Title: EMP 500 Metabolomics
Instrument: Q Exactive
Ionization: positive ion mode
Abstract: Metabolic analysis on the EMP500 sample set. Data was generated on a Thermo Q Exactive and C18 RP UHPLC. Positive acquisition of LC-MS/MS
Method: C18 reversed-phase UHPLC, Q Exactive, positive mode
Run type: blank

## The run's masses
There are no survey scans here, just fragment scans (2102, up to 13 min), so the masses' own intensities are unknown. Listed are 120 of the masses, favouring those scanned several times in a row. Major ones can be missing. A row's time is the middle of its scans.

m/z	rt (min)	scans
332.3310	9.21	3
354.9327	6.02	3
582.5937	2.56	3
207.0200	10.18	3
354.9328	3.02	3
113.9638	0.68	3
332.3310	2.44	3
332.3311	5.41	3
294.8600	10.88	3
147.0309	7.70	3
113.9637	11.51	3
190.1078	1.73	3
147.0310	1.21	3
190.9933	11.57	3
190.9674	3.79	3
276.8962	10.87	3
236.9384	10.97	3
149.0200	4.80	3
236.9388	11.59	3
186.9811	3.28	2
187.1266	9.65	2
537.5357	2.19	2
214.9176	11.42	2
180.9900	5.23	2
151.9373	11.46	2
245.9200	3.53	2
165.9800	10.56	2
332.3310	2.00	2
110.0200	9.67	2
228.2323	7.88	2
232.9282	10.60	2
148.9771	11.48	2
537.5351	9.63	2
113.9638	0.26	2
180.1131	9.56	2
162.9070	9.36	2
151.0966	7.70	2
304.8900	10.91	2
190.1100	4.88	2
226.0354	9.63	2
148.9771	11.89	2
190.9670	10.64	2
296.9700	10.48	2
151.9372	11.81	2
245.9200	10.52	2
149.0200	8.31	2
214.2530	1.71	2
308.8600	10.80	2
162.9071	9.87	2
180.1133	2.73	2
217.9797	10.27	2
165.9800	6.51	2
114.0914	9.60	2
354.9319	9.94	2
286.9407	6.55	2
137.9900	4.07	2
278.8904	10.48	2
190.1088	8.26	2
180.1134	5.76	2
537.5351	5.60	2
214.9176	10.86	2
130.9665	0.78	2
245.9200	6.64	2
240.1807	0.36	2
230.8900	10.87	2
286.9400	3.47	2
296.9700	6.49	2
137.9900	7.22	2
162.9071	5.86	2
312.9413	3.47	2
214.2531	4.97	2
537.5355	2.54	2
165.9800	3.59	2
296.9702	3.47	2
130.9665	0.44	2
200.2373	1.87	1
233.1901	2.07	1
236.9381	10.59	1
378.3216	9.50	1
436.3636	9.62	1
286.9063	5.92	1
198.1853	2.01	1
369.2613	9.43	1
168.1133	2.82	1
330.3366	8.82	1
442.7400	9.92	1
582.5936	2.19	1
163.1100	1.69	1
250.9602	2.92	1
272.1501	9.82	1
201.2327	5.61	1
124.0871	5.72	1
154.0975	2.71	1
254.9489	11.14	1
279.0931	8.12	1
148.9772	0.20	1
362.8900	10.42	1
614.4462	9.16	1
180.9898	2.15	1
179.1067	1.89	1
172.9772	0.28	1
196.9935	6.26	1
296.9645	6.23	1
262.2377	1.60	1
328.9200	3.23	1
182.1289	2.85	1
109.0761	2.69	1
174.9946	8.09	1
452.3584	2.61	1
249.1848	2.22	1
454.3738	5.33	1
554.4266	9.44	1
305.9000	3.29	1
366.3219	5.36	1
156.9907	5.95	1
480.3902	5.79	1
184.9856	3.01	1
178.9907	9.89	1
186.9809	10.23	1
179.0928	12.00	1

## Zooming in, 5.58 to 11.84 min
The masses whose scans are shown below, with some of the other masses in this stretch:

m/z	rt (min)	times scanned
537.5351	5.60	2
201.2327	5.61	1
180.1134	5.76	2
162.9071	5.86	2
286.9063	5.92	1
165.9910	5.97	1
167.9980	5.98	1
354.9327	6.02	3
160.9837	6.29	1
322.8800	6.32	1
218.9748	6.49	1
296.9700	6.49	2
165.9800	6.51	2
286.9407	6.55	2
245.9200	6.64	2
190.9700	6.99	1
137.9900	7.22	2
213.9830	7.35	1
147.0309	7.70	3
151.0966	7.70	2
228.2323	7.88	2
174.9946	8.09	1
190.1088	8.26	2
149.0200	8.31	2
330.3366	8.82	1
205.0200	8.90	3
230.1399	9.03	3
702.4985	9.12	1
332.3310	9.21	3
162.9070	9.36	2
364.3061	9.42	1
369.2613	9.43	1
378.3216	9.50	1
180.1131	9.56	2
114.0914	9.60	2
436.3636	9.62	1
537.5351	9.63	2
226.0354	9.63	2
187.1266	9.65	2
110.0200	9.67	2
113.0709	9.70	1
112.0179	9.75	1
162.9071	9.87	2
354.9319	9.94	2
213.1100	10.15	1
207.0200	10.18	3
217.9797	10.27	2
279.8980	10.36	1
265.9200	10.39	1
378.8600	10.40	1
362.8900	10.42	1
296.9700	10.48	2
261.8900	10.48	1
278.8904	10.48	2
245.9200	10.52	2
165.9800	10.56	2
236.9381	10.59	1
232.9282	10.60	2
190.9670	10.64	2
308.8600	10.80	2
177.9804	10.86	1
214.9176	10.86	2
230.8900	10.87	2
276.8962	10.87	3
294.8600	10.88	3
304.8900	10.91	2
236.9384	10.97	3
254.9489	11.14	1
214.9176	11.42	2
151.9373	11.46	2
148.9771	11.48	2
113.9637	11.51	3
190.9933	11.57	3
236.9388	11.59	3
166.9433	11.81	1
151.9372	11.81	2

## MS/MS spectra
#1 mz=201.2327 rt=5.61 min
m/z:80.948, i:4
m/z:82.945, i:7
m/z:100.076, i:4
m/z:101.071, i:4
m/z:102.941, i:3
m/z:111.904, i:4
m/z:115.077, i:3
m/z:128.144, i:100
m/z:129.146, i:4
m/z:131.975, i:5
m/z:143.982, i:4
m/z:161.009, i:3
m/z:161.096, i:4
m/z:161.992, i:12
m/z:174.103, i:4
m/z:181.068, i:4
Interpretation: Likely formula C12H28N2 ([M+H]+, ion C12H29N2+). Confidence 0.82. Class: Organonitrogen compounds.
Annotated peaks: 128.144 C8H18N+ loss of C4H11N

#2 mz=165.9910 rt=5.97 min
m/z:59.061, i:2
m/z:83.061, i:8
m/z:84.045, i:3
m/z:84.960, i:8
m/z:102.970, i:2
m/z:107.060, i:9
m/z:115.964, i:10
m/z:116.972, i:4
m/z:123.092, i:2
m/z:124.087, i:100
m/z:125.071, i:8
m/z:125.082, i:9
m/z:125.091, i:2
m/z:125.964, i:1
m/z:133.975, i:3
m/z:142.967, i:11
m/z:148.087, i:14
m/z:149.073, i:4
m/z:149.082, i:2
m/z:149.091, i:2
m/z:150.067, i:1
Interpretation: Unassigned.

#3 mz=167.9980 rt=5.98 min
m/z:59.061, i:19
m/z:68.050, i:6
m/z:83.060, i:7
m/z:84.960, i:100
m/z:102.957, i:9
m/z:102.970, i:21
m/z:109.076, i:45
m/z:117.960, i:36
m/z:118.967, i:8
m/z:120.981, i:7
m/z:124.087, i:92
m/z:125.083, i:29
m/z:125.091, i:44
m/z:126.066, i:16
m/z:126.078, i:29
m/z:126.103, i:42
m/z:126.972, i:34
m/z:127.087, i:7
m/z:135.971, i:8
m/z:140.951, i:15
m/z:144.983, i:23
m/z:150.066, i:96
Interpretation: Unassigned.

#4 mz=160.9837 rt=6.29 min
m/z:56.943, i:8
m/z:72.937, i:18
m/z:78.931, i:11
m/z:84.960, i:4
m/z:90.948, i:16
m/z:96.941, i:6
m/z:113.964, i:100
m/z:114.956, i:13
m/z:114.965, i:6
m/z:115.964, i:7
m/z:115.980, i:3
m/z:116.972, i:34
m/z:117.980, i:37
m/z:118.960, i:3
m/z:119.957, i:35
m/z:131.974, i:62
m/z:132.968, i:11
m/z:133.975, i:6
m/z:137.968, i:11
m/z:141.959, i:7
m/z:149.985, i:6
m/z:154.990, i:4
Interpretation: Reads as inorganic or metal-containing ion. Confidence 0.80.

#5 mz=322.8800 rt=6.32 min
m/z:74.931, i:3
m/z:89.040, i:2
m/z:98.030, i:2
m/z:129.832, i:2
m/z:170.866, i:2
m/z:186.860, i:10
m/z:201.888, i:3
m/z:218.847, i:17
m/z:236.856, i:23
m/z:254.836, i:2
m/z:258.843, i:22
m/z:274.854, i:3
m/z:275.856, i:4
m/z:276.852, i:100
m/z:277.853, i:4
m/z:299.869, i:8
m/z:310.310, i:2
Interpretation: Reads as inorganic or metal-containing ion. Confidence 0.80.

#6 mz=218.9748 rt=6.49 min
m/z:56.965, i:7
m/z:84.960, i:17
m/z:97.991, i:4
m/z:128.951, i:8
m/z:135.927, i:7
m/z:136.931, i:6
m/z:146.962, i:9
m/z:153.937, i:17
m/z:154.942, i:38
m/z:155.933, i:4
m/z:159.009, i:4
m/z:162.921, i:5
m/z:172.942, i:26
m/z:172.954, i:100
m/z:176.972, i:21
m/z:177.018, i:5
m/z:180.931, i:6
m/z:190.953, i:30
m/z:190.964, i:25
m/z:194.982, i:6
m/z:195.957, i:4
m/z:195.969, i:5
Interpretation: Reads as inorganic or metal-containing ion. Confidence 0.80.

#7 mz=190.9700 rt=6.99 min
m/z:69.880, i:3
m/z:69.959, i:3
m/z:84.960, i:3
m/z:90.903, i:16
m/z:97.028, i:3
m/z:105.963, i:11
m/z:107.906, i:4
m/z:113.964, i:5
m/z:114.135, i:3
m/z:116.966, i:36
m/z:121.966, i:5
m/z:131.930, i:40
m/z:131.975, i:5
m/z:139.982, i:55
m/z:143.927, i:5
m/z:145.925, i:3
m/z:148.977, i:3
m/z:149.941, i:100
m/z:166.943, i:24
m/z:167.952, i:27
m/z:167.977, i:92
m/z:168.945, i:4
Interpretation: Reads as inorganic or metal-containing ion. Confidence 0.80.

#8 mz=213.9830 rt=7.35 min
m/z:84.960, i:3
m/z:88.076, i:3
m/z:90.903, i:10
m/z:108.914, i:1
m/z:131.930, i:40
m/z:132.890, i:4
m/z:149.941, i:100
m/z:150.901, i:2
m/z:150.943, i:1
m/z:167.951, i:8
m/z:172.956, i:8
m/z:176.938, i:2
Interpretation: Reads as inorganic or metal-containing ion. Confidence 0.80.

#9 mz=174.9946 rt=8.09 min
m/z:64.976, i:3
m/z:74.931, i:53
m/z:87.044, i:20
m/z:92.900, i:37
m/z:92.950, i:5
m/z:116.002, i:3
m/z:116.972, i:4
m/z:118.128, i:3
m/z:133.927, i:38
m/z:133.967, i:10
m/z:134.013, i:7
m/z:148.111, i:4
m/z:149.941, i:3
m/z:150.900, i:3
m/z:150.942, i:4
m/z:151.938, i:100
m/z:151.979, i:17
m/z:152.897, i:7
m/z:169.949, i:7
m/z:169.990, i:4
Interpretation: Reads as inorganic or metal-containing ion. Confidence 0.80.

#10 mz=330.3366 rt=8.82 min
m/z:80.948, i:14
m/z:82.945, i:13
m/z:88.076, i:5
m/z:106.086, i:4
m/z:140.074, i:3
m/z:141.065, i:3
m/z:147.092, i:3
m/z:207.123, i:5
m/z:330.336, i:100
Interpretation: Tentative composition C20H44NO2+.

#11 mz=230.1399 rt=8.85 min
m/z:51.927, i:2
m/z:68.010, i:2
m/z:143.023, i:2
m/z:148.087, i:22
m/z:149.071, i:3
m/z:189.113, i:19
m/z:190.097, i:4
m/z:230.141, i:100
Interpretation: Tentative composition C12H16N5+. Confidence 0.66.
Annotated peaks: 230.141 precursor | 189.113 C10H13N4+ loss of C2H3N | 148.087 C8H10N3+ loss of C4H6N2

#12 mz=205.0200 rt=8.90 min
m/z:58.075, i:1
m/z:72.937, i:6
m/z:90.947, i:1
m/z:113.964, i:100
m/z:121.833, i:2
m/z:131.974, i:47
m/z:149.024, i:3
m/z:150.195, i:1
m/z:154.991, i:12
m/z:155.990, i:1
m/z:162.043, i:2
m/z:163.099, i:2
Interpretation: Reads as inorganic or metal-containing ion. Confidence 0.80.

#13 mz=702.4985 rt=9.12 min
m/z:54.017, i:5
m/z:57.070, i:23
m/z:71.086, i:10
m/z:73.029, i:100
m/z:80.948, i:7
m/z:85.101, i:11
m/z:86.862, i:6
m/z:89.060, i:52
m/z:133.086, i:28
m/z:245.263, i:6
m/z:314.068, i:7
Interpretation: Likely formula C34H68O13 ([M+NH4]+, ion C34H72NO13+). Confidence 0.79.
Annotated peaks: 133.086 C6H13O3+ | 89.060 C4H9O2+ | 85.101 C6H13+ | 73.029 C3H5O2+ | 71.086 C5H11+ | 57.070 C4H9+
Possible structures for C34H68O13 [M+NH4]+ (probability): 0.06 CCCCCCCCCCOCCOCCOCCOCCOCCOCCOCCOCCOCCOCCOCCOC(C)=O | 0.04 CCCCCCCCCCOCCOCCOCCOCCOCCOCCOCCOCCOCCOCCOCCC(=O)OC | 0.90 none of these

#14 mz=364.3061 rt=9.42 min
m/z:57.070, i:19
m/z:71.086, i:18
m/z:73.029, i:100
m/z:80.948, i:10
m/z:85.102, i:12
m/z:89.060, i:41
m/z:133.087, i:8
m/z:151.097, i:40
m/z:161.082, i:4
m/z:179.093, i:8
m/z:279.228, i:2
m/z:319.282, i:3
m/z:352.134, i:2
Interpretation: Tentatively 2-[2-(2-dodecoxyethoxy)ethoxy]ethyl formate, CCCCCCCCCCCCOCCOCCOCCOC=O or a related isomer (C19H38O5, [M+NH4]+). Confidence 0.52. Class: Carboxylic acids and derivatives.
Annotated peaks: 179.093 C7H15O5+ | 161.082 C7H13O4+ | 151.097 C6H15O4+ | 85.102 C6H13+ | 73.029 C3H5O2+ | 71.086 C5H11+ | 57.070 C4H9+
Possible structures for C19H38O5 [M+NH4]+ (probability): 0.42 2-[2-(2-dodecoxyethoxy)ethoxy]ethyl formate, CCCCCCCCCCCCOCCOCCOCCOC=O | 0.58 none of these

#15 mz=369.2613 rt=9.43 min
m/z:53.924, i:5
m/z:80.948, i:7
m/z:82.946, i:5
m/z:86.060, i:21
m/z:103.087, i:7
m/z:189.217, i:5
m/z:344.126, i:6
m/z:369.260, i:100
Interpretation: Appears at about the same time as scan 14, and the two masses fit one molecule, C19H38O5, as [M+NH4]+ there and [M+Na]+ here. So this ion is probably C19H38NaO5+.

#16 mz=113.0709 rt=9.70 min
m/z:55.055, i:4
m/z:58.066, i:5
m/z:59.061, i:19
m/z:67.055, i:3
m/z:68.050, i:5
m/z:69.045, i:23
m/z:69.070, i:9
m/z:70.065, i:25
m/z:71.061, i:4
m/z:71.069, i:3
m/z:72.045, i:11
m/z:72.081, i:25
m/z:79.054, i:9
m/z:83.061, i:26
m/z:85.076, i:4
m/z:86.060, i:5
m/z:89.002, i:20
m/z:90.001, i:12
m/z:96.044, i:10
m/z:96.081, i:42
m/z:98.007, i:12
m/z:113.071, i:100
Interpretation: Tentative composition C5H9N2O+.

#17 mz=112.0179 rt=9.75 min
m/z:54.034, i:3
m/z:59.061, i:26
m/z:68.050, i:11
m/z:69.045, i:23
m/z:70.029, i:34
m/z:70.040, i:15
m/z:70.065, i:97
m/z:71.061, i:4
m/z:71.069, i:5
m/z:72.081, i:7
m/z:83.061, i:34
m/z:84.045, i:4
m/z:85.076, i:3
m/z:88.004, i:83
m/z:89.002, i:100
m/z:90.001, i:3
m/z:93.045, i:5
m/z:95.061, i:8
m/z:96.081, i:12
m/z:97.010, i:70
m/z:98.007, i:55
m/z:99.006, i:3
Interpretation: No confident match or formula.

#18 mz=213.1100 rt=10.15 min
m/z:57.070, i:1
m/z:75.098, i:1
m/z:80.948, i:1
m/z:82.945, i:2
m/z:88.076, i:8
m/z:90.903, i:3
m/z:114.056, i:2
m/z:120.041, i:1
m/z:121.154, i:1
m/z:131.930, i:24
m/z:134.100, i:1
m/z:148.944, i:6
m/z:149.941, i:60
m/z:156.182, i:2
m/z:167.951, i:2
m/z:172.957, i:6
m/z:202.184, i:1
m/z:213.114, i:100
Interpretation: Reads as inorganic or metal-containing ion. Confidence 0.80.

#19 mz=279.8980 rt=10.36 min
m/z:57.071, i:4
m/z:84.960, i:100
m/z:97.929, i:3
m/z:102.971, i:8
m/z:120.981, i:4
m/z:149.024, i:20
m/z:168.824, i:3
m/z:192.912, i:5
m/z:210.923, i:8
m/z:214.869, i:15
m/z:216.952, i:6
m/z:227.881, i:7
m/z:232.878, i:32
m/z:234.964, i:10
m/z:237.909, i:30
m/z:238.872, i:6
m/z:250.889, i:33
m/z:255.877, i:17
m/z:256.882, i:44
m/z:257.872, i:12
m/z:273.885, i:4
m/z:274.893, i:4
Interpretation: Reads as inorganic or metal-containing ion. Confidence 0.80.

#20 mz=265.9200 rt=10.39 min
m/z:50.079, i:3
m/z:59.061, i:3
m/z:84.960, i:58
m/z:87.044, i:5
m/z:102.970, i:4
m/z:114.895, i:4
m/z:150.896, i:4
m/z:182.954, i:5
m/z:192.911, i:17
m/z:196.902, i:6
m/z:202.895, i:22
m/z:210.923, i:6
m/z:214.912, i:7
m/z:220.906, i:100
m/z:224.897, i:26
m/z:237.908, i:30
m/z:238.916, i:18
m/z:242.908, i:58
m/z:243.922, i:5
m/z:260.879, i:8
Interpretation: Reads as inorganic or metal-containing ion. Confidence 0.80.

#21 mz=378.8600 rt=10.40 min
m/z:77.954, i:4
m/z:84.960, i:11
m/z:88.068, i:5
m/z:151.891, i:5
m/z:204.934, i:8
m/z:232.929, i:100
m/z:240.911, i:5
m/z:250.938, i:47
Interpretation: Reads as inorganic or metal-containing ion. Confidence 0.80.

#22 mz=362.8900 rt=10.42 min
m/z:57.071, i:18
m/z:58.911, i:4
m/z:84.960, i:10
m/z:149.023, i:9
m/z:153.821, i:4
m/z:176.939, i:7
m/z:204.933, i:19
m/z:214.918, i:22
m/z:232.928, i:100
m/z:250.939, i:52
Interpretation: Reads as inorganic or metal-containing ion. Confidence 0.80.

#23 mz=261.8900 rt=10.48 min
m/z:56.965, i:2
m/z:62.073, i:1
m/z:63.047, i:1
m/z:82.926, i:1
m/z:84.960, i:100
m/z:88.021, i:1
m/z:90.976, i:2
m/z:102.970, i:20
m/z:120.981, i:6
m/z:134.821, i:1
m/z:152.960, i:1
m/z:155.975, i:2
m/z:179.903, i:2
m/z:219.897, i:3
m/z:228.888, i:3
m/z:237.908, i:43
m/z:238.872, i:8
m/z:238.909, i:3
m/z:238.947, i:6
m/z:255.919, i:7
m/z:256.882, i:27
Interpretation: Reads as inorganic or metal-containing ion. Confidence 0.80.

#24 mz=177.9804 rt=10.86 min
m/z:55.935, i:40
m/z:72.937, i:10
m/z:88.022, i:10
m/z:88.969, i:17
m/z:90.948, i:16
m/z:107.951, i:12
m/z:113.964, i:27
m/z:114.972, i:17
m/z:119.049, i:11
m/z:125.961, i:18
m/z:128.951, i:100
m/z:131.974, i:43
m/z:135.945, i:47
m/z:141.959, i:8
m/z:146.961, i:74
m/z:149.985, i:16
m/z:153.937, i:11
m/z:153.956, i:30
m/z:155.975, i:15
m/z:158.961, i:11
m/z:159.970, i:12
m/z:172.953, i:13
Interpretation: Reads as inorganic or metal-containing ion. Confidence 0.80.

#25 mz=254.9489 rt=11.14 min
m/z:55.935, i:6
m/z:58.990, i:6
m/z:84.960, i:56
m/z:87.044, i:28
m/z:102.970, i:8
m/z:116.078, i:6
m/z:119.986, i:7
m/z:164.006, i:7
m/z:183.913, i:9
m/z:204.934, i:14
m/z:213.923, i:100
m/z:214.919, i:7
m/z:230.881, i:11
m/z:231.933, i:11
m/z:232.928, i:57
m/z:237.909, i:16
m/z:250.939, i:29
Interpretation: Reads as inorganic or metal-containing ion. Confidence 0.80.

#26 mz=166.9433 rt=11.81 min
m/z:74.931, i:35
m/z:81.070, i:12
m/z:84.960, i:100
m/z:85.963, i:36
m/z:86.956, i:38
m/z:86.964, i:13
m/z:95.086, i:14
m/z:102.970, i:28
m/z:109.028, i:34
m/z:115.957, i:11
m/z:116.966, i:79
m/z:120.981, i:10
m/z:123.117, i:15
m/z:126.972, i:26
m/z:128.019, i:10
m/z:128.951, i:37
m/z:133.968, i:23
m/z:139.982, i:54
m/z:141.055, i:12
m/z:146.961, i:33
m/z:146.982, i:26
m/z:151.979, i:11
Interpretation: Reads as inorganic or metal-containing ion. Confidence 0.80.

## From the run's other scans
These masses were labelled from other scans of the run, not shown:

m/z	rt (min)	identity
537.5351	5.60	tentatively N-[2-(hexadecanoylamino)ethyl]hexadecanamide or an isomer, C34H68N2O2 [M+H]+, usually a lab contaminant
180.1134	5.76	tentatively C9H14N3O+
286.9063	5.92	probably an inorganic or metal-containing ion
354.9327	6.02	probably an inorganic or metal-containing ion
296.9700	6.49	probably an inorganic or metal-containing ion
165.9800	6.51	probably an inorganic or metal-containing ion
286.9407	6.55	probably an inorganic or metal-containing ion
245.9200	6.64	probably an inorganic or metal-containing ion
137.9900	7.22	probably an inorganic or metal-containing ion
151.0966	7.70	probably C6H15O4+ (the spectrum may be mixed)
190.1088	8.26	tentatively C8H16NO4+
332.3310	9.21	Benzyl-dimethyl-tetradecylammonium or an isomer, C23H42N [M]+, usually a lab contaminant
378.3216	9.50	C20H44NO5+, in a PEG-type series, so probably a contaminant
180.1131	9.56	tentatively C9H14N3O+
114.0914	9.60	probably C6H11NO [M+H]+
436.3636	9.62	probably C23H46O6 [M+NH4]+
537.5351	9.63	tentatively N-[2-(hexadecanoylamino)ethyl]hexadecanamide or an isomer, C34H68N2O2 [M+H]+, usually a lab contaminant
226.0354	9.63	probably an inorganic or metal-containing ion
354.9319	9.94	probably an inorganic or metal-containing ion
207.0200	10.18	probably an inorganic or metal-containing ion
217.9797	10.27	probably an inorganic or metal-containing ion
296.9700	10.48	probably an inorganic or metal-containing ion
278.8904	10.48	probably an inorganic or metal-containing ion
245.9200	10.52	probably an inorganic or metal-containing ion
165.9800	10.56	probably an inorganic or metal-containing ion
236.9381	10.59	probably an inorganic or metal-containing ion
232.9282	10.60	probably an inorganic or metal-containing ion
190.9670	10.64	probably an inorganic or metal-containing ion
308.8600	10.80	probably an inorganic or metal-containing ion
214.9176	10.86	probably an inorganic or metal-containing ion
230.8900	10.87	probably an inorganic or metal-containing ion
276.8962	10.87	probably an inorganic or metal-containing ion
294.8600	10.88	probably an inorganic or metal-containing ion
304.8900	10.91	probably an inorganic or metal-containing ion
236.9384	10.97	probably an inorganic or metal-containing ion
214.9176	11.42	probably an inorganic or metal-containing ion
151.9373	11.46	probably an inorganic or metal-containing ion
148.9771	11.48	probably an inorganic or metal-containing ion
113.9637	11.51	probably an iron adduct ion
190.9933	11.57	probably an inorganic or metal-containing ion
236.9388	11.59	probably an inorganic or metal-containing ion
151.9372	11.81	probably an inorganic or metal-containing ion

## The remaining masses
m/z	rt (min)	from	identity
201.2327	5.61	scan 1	probably C12H28N2 [M+H]+
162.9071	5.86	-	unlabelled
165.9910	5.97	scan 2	unlabelled
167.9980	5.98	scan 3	unlabelled
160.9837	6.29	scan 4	probably an inorganic or metal-containing ion
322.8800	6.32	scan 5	probably an inorganic or metal-containing ion
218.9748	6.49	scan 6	probably an inorganic or metal-containing ion
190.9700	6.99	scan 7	probably an inorganic or metal-containing ion
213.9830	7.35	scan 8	probably an inorganic or metal-containing ion
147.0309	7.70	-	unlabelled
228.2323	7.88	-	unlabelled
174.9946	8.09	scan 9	probably an inorganic or metal-containing ion
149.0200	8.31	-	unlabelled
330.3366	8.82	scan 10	tentatively C20H44NO2+
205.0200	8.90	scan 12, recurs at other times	probably an inorganic or metal-containing ion (perhaps background, or a peak's tail)
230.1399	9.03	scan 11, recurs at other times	tentatively C12H16N5+ (perhaps background, or a peak's tail)
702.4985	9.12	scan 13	probably C34H68O13 [M+NH4]+, in a PEG-type series, so probably a contaminant
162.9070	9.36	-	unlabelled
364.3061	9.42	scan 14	tentatively 2-[2-(2-dodecoxyethoxy)ethoxy]ethyl formate or an isomer, C19H38O5 [M+NH4]+, usually a lab contaminant
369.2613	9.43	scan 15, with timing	probably [M+Na]+ of the molecule that gives 364.3061 (tentatively 2-[2-(2-dodecoxyethoxy)ethoxy]ethyl formate or an isomer), usually a lab contaminant
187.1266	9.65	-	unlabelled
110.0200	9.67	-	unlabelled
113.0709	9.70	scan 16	tentatively C5H9N2O+
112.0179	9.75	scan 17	unlabelled
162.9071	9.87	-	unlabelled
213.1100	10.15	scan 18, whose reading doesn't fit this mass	unlabelled
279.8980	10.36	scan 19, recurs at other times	probably an inorganic or metal-containing ion (perhaps background, or a peak's tail)
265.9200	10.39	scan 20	probably an inorganic or metal-containing ion
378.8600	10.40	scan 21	probably an inorganic or metal-containing ion
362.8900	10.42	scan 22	probably an inorganic or metal-containing ion
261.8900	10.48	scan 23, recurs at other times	probably an inorganic or metal-containing ion (perhaps background, or a peak's tail)
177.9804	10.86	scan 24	probably an inorganic or metal-containing ion
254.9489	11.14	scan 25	probably an inorganic or metal-containing ion
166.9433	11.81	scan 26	probably an inorganic or metal-containing ion

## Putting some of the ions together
- At 9.42 min, 2 masses probably come from one molecule, tentatively 2-[2-(2-dodecoxyethoxy)ethoxy]ethyl formate or an isomer (C19H38O5), usually a lab contaminant: 364.3061 [M+NH4]+ and 369.2613 [M+Na]+.